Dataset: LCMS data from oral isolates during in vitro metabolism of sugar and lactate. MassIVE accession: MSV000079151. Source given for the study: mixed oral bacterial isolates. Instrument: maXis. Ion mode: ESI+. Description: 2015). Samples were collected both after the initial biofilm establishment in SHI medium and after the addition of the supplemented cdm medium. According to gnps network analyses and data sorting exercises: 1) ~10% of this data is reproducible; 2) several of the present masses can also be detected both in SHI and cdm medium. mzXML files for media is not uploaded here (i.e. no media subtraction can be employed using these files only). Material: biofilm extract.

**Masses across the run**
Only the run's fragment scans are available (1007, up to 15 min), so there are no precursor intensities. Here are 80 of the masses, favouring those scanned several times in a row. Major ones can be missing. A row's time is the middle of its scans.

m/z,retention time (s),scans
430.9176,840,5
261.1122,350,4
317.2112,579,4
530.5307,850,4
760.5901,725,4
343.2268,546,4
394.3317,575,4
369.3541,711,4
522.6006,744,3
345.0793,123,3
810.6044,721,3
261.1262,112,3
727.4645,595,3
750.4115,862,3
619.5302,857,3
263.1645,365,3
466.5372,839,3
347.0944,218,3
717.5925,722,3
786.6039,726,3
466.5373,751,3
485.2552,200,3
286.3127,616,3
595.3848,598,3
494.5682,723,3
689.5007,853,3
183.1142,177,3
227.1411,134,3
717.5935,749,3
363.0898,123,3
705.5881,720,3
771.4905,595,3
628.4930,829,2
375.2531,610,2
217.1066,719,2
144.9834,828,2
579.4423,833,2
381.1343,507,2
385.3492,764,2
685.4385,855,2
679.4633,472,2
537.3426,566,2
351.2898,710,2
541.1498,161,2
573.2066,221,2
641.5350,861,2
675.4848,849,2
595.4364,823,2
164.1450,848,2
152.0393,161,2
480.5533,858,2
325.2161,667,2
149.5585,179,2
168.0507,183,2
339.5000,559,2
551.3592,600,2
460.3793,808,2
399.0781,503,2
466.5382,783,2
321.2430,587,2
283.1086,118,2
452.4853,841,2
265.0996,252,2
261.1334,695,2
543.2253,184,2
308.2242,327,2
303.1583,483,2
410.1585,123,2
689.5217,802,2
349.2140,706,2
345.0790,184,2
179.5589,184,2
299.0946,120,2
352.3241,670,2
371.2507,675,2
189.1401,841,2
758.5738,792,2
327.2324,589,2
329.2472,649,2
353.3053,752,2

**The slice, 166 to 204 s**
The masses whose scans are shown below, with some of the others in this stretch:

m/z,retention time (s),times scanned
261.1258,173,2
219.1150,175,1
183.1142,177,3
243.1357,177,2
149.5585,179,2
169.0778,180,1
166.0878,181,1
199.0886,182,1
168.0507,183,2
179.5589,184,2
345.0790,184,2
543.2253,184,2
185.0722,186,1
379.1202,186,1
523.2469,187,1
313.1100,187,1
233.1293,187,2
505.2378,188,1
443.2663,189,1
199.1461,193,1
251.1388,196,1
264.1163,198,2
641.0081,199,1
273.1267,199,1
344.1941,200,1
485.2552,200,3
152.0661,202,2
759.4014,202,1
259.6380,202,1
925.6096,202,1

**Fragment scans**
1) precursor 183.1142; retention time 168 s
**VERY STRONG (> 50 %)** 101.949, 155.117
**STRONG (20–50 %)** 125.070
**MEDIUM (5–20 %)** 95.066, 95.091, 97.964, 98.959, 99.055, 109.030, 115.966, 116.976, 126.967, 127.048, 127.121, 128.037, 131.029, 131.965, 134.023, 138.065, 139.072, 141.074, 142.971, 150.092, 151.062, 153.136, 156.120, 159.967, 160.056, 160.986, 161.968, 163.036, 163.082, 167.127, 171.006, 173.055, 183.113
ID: Ion formula probably C9H15N2O2+. A better scan would help confirm this. Much of the strong signal is not assigned to this ion.

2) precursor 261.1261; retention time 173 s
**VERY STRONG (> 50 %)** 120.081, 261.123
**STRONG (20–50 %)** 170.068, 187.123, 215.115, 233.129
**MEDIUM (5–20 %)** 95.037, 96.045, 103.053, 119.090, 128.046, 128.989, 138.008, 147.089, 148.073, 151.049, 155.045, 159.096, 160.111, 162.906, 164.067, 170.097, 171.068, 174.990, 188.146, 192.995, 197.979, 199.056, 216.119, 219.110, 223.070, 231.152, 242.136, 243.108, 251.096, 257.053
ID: C14H17N2O3+; most likely C14H16N2O3 as [M+H]+. No structure assigned.
Fragment ions: 96.045: C5H6NO+; 103.053: C8H7+; 120.081: C8H10N+; 151.049: C7H7N2O2+; 155.045: C6H7N2O3+; 160.111: C11H14N+; 170.097: C12H12N+ (C2H5NO3 lost); 187.123: C12H15N2+ (C2H2O3 lost); 215.115: C13H15N2O+ (CH2O2 lost); 219.110: C12H15N2O2+ (C2H2O lost); 233.129: C13H17N2O2+ (CO lost); 261.123: C14H17N2O3+ (precursor)
Candidates for C14H16N2O3 [M+H]+, with the chance of each: 0.10 cyclo(Phe-4-Hyp), O=C1C(Cc2ccccc2)N=C(O)C2CC(O)CN12; 0.04 cyclo(-L-Phe-D-6-Hyp), O=C1C(Cc2ccccc2)N=C(O)C2(O)CCCN12; 0.86 other

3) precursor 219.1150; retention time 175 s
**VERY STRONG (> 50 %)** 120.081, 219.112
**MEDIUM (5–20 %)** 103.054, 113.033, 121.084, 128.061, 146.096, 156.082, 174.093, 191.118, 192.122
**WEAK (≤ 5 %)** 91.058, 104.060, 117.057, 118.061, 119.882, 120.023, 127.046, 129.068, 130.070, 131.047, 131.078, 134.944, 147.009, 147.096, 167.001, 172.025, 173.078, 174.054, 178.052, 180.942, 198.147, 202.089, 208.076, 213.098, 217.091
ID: C12H15N2O2+; most likely C12H14N2O2 as [M+H]+. No structure assigned.
Fragment ions: 103.054: C8H7+; 113.033: C4H5N2O2+; 120.081: C8H10N+ (C4H5NO2 lost); 129.068: C10H9+ (C2H6N2O2 lost); 146.096: C10H12N+ (C2H3NO2 lost); 156.082: C11H10N+ (CH5NO2 lost); 174.093: C11H12NO+ (CH3NO lost); 191.118: C11H15N2O+ (CO lost); 219.112: C12H15N2O2+ (precursor)
Candidates for C12H14N2O2 [M+H]+, with the chance of each: 0.45 Cyclo(L-Phe-Ala), CC1NC(=O)C(Cc2ccccc2)NC1=O; 0.55 other

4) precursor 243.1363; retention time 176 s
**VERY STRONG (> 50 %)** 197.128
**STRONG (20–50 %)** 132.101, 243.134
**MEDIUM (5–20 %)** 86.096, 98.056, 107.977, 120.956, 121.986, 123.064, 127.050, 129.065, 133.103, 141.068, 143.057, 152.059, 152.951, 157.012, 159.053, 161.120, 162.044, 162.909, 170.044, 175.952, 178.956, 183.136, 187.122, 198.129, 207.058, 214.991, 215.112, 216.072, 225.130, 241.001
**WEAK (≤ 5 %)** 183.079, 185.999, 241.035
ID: C11H19N2O4+; most likely C11H18N2O4 as [M+H]+. No structure assigned.
Fragment ions: 86.096: C5H12N+; 123.064: C4H11O4+; 127.050: C5H7N2O2+; 129.065: C5H9N2O2+; 132.101: C6H14NO2+; 170.044: C7H8NO4+ (C4H11N lost); 197.128: C10H17N2O2+ (CH2O2 lost); 243.134: C11H19N2O4+ (precursor)
Candidates for C11H18N2O4 [M+H]+, with the chance of each: 0.38 Pyroglutamylleucine, CC(C)CC(NC(=O)C1CCC(=O)N1)C(=O)O; 0.22 PyroglutamylIsoleucine, CCC(C)C(NC(=O)C1CCC(=O)N1)C(=O)O; 0.40 other

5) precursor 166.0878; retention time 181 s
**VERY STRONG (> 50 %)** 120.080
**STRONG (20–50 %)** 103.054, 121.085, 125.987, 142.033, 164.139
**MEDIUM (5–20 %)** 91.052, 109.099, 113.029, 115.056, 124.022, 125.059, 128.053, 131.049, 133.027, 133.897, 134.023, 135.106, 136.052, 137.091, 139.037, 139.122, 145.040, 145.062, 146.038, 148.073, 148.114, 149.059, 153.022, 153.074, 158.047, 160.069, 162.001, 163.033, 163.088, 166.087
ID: C9H12NO2+; most likely C9H11NO2 as [M+H]+. No structure assigned. Much of the strong signal is not assigned to this ion.

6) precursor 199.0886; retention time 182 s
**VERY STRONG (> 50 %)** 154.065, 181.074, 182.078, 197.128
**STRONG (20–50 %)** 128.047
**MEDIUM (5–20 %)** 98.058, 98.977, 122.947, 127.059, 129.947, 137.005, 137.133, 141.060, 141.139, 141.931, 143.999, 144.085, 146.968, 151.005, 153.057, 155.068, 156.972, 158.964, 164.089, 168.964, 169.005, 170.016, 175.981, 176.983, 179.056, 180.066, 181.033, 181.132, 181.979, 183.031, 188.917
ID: Ion formula probably C12H11N2O+. Much of the strong signal is not assigned to this ion.

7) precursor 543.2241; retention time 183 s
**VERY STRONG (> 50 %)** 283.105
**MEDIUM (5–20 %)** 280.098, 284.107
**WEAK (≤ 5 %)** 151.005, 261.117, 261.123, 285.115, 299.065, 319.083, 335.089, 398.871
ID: Composition C28H32N4NaO6+; not identified further.
Fragment ions: 280.098: C17H14NO3+

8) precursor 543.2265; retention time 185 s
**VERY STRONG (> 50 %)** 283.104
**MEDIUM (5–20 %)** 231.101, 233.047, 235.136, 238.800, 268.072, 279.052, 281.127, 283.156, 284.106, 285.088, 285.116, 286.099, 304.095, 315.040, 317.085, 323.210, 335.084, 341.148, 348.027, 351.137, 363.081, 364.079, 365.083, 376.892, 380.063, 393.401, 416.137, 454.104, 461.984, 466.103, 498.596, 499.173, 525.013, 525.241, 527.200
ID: Composition C28H32N4NaO6+; not identified further. A better scan would help confirm this.
Fragment ions: 363.081: C19H16NaO6+; 365.083: C16H14N4NaO5+

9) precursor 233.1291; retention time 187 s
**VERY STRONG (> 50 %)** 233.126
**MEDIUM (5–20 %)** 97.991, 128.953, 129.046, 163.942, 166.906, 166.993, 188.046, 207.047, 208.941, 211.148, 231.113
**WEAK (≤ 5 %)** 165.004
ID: Ion formula probably C11H18N2NaO2+. This ion alone may not settle the call.

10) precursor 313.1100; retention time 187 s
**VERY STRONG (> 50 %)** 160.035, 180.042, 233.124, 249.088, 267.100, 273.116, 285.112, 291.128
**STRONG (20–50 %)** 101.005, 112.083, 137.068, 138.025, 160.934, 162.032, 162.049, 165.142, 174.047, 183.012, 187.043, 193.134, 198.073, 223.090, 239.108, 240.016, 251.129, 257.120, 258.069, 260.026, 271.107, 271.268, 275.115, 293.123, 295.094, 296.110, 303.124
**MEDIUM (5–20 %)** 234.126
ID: Ion formula probably C18H17O5+.

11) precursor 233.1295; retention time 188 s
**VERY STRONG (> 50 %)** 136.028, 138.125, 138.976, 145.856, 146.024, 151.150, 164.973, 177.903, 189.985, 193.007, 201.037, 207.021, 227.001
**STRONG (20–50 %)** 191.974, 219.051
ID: Composition C11H18N2NaO2+; not identified further. This ion alone may not settle the call.

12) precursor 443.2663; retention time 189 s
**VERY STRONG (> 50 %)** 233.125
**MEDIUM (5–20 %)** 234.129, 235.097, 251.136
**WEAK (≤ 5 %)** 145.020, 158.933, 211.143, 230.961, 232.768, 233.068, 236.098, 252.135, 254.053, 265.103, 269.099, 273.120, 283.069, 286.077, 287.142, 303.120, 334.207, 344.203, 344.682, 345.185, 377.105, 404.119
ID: Composition C22H36N4NaO4+; not identified further.

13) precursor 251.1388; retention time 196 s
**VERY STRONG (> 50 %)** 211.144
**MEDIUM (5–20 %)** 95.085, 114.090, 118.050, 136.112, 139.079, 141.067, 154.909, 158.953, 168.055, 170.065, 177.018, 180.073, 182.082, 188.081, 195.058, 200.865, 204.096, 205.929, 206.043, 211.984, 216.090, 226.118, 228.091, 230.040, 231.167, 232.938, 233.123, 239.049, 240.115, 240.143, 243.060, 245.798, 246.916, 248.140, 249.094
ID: Ranked ion formulas (unconfirmed): C13H19N2O3+ 0.15. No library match.

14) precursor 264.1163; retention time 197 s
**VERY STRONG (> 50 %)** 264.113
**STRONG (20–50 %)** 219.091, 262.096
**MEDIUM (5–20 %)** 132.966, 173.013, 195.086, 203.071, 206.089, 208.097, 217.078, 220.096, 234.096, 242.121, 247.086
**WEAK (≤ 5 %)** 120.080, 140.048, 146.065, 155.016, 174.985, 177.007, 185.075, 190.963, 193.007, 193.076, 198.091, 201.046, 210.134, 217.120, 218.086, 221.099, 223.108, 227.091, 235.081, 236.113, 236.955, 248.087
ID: Ranked ion formulas (unconfirmed): C14H19NO2P+ 0.43; C16H14N3O+ 0.09. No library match.

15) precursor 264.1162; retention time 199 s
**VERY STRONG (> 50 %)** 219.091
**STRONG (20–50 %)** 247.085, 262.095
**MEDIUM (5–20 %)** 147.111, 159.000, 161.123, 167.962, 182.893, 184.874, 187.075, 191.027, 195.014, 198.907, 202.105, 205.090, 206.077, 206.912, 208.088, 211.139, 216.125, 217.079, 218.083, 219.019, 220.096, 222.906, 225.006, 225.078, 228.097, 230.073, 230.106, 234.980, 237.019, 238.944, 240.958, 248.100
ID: Mass differences fit CH3NO to 219.091. Small ions: 147.111 C6H15N2O2+. Ranked ion formulas (unconfirmed): C16H14N3O+ 0.16; C14H19NO2P+ 0.13. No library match.

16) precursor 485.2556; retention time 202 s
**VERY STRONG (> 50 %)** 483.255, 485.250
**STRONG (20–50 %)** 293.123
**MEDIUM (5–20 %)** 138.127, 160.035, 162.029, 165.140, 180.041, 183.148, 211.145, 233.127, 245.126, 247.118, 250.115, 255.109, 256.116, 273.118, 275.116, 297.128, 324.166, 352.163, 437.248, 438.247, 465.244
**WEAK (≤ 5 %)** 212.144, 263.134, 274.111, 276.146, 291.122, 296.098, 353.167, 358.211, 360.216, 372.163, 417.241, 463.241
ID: Mass differences fit HF to 465.244. Small ions: 165.140 C10H17N2+. Formula: undetermined. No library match.

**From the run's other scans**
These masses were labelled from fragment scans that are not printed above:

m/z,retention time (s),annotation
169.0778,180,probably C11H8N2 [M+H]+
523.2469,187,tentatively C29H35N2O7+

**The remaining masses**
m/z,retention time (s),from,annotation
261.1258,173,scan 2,probably C14H16N2O3 [M+H]+
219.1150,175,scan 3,probably C12H14N2O2 [M+H]+
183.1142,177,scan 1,tentatively C9H15N2O2+ (the spectrum may be mixed)
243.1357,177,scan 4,probably C11H18N2O4 [M+H]+
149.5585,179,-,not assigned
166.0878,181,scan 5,probably C9H11NO2 [M+H]+ (the spectrum may be mixed)
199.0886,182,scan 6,tentatively C12H11N2O+ (the spectrum may be mixed)
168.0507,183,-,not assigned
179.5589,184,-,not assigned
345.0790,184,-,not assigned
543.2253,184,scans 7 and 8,C28H32N4NaO6+
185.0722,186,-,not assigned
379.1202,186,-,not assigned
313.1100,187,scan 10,tentatively C18H17O5+
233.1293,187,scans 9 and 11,tentatively C11H18N2NaO2+
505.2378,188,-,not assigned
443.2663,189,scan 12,C22H36N4NaO4+
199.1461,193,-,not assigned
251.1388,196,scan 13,not assigned
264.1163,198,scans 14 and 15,not assigned
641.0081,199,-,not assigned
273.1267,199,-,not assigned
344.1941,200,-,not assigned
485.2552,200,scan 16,not assigned
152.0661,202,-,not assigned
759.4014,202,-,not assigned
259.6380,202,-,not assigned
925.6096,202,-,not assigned